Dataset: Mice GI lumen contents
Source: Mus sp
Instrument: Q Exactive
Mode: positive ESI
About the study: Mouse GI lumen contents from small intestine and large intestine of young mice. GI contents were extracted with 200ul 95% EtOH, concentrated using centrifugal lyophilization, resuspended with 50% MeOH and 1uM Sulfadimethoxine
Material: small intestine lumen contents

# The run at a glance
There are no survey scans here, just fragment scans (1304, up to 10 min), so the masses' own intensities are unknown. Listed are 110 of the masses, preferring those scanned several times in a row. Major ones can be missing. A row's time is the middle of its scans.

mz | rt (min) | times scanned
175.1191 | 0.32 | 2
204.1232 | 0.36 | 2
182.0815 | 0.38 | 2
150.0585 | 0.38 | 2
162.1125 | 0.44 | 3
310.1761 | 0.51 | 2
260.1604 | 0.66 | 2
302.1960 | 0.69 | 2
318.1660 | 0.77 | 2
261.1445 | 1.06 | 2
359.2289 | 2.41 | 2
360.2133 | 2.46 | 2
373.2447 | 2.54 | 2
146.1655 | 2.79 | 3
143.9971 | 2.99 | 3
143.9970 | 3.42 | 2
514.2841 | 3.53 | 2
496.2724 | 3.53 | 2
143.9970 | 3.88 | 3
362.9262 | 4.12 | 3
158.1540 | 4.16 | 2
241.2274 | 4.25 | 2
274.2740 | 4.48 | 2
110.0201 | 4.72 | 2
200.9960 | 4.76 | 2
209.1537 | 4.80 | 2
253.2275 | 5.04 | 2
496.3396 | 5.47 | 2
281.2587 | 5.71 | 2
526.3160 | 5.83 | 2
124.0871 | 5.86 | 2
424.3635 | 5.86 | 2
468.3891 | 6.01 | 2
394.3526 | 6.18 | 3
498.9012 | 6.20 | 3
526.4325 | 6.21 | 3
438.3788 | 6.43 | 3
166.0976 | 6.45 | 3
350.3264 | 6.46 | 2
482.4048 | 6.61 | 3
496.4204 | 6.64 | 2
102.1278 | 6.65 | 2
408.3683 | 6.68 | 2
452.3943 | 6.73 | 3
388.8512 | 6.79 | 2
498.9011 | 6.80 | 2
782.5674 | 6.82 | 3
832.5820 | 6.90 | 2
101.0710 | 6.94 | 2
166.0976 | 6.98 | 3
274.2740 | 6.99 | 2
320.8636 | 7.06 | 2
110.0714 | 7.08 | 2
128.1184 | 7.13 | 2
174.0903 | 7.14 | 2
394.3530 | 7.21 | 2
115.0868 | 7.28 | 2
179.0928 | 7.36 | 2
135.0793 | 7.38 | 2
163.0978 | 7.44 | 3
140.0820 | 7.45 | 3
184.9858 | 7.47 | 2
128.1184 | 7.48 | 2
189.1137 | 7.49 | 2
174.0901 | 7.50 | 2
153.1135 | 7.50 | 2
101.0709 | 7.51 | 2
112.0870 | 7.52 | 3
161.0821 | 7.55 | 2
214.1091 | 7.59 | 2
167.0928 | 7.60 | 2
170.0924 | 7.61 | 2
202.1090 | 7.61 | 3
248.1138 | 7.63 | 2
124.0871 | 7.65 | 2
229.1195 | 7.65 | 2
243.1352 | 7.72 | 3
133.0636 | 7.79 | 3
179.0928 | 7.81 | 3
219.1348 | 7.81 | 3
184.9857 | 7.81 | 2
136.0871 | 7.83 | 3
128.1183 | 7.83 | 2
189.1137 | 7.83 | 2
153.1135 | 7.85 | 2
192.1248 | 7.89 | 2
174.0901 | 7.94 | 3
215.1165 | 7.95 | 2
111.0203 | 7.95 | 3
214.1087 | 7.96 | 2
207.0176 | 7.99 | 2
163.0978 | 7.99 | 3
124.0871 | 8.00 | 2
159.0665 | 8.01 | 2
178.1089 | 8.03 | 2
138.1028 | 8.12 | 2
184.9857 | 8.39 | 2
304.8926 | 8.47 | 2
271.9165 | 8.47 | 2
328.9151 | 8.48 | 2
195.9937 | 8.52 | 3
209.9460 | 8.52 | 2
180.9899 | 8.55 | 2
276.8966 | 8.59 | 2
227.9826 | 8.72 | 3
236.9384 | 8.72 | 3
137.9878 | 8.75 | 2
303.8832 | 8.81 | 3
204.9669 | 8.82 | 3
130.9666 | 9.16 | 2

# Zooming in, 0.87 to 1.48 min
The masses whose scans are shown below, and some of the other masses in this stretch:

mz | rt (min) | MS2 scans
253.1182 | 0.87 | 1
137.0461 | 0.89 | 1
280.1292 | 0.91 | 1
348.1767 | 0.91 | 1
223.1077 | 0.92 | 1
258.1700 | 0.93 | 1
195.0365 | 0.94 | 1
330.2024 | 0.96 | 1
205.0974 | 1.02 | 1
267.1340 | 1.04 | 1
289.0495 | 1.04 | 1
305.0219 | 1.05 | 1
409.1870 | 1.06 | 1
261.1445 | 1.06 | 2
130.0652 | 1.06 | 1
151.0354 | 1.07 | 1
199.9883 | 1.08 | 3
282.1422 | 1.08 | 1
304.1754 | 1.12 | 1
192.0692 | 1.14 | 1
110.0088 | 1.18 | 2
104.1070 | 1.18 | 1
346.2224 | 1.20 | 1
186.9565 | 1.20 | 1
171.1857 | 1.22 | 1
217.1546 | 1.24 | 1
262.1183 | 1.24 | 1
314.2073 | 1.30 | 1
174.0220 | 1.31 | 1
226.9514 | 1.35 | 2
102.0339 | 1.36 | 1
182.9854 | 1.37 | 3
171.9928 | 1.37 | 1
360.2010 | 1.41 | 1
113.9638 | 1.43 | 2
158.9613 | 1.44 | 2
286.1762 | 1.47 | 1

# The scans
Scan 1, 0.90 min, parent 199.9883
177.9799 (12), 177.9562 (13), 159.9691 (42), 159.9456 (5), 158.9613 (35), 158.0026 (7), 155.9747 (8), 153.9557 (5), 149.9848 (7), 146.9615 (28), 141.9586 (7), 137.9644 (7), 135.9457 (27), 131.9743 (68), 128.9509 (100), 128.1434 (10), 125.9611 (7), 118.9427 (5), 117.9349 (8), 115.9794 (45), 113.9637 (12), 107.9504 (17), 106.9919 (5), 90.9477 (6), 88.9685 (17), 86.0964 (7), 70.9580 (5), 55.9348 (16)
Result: Reads as inorganic or metal-containing ion.

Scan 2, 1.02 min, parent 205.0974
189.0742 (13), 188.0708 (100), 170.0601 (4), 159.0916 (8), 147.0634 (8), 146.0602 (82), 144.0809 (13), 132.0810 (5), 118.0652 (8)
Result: Neutral formula C11H12N2O2 ([M+H]+); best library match Tryptophan, SMILES NC(Cc1c[nH]c2ccccc12)C(=O)O. The isomer O=C(O)CNCc1c[nH]c2ccccc12 fits about as well.
Peak formulas, by exact mass: 188.0708 C11H10NO2+ (NH3 lost); 170.0601 C11H8NO+ (H2O + NH3 lost); 159.0916 C10H11N2+ (CH2O2 lost); 146.0602 C9H8NO+ (C2H5NO lost); 144.0809 C10H10N+ (CH3NO2 lost); 132.0810 C9H10N+ (C2H3NO2 lost); 118.0652 C8H8N+ (C3H5NO2 lost)

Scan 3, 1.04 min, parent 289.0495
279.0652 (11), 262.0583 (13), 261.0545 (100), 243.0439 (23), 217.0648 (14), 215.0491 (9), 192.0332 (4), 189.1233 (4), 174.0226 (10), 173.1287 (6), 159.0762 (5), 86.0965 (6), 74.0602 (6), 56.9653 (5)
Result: Losses from the precursor: CO to 261.0545, CH2O2 to 243.0439. Low-mass fragments fit 159.0762 C6H11N2O3+, 86.0965 C5H12N+, 74.0602 C3H8NO+. Candidate ion formulas, none certain: C10H13N2O6S+ 0.36.

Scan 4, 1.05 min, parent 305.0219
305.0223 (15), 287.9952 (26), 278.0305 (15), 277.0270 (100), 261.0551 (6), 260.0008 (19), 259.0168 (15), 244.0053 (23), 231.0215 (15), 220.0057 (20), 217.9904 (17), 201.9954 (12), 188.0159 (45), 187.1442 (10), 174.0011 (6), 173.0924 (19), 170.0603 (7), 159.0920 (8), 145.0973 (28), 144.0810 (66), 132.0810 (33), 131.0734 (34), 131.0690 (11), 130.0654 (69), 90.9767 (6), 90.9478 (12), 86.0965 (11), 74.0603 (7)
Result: Reads as iron adduct ion (FeC12H13N2O4+).

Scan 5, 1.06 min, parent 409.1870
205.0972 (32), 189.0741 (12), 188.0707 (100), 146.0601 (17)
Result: Comes out with scan 2, and the two masses fit one molecule, C11H12N2O2, as [M+H]+ there and [2M+H]+ here. So this ion is probably C22H25N4O4+.
Peak formulas, by exact mass: 205.0972 C11H13N2O2+; 188.0707 C11H10NO2+; 146.0601 C9H8NO+

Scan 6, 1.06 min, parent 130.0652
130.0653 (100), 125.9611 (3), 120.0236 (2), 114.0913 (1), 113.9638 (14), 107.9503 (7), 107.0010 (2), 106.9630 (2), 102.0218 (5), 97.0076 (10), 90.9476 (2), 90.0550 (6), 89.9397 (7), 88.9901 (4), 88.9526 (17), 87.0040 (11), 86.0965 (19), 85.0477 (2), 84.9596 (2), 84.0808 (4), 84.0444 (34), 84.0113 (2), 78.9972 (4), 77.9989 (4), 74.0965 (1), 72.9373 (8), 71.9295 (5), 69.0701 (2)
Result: Tentative composition C9H8N+. Possibly formed in the source.

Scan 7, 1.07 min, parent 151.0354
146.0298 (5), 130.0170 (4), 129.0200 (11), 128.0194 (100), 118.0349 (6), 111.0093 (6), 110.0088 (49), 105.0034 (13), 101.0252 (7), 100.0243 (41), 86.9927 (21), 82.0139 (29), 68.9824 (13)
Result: Reads as magnesium adduct ion (MgC5H7N2O2+).

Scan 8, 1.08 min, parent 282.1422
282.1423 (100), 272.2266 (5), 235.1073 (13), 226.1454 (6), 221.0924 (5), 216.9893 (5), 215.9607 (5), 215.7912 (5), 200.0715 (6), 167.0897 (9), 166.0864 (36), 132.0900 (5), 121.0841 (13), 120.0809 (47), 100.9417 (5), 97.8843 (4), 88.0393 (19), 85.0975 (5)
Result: C11H21N3NaO4+; most likely C11H21N3O4 as [M+Na]+. No structure assigned. This ion alone may not settle the call.
Peak formulas, by exact mass: 282.1423 precursor; 166.0864 C9H12NO2+; 120.0809 C8H10N+; 88.0393 C3H6NO2+

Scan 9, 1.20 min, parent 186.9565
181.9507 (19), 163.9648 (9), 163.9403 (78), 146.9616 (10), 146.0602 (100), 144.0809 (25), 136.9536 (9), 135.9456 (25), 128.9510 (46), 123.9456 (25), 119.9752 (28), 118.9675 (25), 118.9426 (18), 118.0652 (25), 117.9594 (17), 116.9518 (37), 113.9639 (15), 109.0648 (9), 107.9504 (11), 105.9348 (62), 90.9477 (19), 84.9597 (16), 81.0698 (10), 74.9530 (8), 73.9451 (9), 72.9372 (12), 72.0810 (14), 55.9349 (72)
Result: Reads as inorganic or metal-containing ion.

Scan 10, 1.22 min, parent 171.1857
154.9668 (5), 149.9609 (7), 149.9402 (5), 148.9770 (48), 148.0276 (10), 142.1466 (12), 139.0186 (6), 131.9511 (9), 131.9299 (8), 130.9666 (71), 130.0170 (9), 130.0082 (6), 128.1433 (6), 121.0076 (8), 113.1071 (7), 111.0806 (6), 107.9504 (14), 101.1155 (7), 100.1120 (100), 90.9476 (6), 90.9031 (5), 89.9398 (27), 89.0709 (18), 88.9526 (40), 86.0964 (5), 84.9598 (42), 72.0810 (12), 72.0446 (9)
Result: C10H23N2+; most likely C10H22N2 as [M+H]+. No structure assigned. Much of the strong signal is not assigned to this ion.

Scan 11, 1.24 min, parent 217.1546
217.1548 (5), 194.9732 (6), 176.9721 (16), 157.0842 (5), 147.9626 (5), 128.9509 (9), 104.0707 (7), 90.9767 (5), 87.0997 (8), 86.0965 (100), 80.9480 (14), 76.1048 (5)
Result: Tentative composition C10H21N2O3+. This spectrum alone may not be enough to confirm it.
Peak formulas, by exact mass: 217.1548 precursor; 104.0707 C4H10NO2+; 86.0965 C5H12N+

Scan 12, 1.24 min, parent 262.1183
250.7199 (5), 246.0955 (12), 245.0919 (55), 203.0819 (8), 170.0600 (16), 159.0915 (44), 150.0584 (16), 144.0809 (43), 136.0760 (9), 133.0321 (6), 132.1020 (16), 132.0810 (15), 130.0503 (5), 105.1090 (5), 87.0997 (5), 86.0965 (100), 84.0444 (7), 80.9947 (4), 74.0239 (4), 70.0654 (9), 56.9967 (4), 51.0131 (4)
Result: [M+H]+ of C13H15N3O3; probably Trp-gly, NC(Cc1c[nH]c2ccccc12)C(=O)NCC(=O)O or a near isomer.
Peak formulas, by exact mass: 245.0919 C13H13N2O3+ (NH3 lost); 203.0819 C11H11N2O2+ (C2H5NO lost); 170.0600 C11H8NO+ (C2H8N2O2 lost); 159.0915 C10H11N2+; 144.0809 C10H10N+; 136.0760 C8H10NO+; 132.0810 C9H10N+; 130.0503 C5H8NO3+; 86.0965 C5H12N+; 84.0444 C4H6NO+; 74.0239 C2H4NO2+; 70.0654 C4H8N+; 56.9967 C2HO2+

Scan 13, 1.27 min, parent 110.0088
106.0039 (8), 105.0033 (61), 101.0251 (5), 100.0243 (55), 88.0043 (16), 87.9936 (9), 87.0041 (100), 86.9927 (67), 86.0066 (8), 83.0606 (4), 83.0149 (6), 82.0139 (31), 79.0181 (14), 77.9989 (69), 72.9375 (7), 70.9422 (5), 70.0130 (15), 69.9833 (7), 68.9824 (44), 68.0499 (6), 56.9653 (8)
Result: Reads as magnesium adduct ion (MgC3H4NO2+).

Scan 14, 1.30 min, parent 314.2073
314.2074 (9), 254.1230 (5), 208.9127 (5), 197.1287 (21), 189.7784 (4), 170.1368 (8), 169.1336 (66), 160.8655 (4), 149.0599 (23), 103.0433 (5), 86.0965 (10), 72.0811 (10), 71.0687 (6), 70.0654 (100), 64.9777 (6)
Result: [M+H]+ of C15H27N3O4; probably Pro-Val-Val, CC(C)C(NC(=O)C(NC(=O)C1CCCN1)C(C)C)C(=O)O or a near isomer.
Peak formulas, by exact mass: 314.2074 precursor; 197.1287 C10H17N2O2+; 169.1336 C9H17N2O+; 149.0599 C9H9O2+; 86.0965 C5H12N+; 72.0811 C4H10N+; 70.0654 C4H8N+

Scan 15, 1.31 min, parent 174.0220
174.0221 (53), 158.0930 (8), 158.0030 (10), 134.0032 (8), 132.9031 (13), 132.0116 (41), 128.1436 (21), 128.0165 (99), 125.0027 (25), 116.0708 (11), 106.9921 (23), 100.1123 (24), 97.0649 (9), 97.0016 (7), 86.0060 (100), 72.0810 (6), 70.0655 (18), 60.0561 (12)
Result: C6H8NO3S+; most likely C6H7NO3S as [M+H]+. No structure assigned.
Candidates for C6H7NO3S [M+H]+, with the chance of each: CC(=O)C1=NC(C(=O)O)CS1 (in silico), p=0.16; 7-oxo-4-thia-1-azabicyclo[3.2.0]heptane-2-carboxylic acid, O=C(O)C1CSC2CC(=O)N21, p=0.11; 7-oxo-4-thia-1-azabicyclo[3.2.0]heptane-3-carboxylic acid, O=C(O)C1CN2C(=O)CC2S1, p=0.04; something else, p=0.69
Peak formulas, by exact mass: 174.0221 precursor; 158.0030 C6H6O3S+•; 132.0116 C4H6NO2S+ (C2H2O lost); 128.0165 C5H6NOS+ (CH2O2 lost); 86.0060 C3H4NS+ (C3H4O3 lost); 70.0655 C4H8N+

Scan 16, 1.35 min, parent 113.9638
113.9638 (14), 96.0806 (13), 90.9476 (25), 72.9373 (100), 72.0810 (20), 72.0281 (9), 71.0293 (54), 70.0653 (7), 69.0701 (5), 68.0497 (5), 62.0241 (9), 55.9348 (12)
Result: Reads as iron adduct ion (FeC2H4NO+).

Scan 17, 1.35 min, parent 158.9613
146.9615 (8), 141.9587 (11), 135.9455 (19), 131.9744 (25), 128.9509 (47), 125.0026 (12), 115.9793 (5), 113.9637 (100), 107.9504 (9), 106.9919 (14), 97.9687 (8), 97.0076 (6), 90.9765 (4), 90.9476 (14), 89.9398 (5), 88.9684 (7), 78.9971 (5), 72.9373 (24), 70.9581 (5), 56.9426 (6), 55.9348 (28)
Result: Reads as inorganic or metal-containing ion.

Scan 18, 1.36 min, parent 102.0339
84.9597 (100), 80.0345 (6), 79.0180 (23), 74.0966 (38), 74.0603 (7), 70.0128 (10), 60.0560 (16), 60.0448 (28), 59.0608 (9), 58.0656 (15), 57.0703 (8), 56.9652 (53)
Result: Unassigned.

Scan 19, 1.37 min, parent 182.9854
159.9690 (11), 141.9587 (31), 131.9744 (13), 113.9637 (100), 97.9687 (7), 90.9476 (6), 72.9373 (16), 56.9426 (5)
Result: Reads as inorganic or metal-containing ion.

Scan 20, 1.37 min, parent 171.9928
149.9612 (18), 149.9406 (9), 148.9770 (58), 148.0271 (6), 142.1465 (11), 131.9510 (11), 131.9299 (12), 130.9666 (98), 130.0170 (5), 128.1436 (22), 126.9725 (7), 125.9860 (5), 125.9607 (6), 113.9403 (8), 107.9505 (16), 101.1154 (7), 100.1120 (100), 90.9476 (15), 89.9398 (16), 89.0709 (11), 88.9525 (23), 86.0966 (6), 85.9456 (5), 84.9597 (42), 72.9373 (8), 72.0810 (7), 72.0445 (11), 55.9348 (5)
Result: Reads as inorganic or metal-containing ion.

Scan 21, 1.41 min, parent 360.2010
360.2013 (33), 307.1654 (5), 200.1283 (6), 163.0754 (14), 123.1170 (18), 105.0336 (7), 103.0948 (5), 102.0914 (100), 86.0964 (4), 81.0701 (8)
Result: C17H30NO7+; most likely C17H29NO7 as [M+H]+. No structure assigned.
Candidates for C17H29NO7 [M+H]+, with the chance of each: CC1(C)CC(OC(=O)CC(CC(=O)O)C(=O)O)CC(C)(C)N1CCO (in silico), p=0.13; something else, p=0.87
Peak formulas, by exact mass: 360.2013 precursor; 200.1283 C10H18NO3+; 163.0754 C10H11O2+; 123.1170 C9H15+; 105.0336 C7H5O+; 102.0914 C5H12NO+; 86.0964 C5H12N+; 81.0701 C6H9+

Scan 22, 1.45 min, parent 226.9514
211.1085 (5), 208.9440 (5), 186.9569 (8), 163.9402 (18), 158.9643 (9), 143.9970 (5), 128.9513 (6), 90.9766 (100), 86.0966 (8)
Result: Reads as salt cluster ion.

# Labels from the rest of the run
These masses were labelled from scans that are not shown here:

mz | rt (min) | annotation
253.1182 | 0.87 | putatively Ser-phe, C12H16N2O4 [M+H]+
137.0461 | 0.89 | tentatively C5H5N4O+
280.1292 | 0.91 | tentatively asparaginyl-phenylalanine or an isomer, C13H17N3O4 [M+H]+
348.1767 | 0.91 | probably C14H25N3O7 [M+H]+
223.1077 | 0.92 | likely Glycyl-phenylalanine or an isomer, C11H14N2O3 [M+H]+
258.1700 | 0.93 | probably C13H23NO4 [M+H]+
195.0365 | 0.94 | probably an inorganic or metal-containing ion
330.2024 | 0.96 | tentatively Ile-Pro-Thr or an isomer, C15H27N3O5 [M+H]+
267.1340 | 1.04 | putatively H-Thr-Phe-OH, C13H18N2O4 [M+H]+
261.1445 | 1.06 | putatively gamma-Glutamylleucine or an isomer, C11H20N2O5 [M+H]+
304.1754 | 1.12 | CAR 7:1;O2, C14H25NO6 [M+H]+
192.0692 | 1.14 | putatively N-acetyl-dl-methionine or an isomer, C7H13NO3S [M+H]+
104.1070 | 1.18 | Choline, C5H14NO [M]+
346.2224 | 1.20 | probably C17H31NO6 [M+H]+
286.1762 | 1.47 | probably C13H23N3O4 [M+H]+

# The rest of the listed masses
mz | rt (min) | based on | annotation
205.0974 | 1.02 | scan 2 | putatively Tryptophan or an isomer, C11H12N2O2 [M+H]+
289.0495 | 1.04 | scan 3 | unknown
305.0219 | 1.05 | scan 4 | probably an iron adduct ion
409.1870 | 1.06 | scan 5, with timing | probably [2M+H]+ of the molecule that gives 205.0974 (putatively Tryptophan or an isomer)
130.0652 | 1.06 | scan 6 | tentatively C9H8N+
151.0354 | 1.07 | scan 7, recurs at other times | probably a magnesium adduct ion (perhaps background, or a peak's tail)
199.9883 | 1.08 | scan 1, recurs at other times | probably an inorganic or metal-containing ion (perhaps background, or a peak's tail)
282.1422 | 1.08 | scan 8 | probably C11H21N3O4 [M+Na]+
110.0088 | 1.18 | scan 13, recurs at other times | probably a magnesium adduct ion (perhaps background, or a peak's tail)
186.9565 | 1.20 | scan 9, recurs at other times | probably an inorganic or metal-containing ion (perhaps background, or a peak's tail)
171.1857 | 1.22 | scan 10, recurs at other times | probably C10H22N2 [M+H]+ (the spectrum may be mixed) (perhaps background, or a peak's tail)
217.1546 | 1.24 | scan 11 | tentatively C10H21N2O3+
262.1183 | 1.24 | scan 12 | likely Trp-gly or an isomer, C13H15N3O3 [M+H]+
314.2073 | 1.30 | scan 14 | likely Pro-Val-Val or an isomer, C15H27N3O4 [M+H]+
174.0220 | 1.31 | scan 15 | probably C6H7NO3S [M+H]+
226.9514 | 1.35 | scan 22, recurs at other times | probably a salt cluster ion (perhaps background, or a peak's tail)
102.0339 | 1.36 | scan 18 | unknown
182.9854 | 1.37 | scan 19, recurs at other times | probably an inorganic or metal-containing ion (perhaps background, or a peak's tail)
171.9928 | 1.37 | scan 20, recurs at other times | probably an inorganic or metal-containing ion (perhaps background, or a peak's tail)
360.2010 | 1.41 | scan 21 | probably C17H29NO7 [M+H]+
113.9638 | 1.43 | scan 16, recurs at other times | probably an iron adduct ion (perhaps background, or a peak's tail)
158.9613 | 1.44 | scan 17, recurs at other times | probably an inorganic or metal-containing ion (perhaps background, or a peak's tail)

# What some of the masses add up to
- At 1.02 min, 2 masses probably come from one molecule, putatively Tryptophan or an isomer (C11H12N2O2): 205.0974 [M+H]+ and 409.1870 [2M+H]+.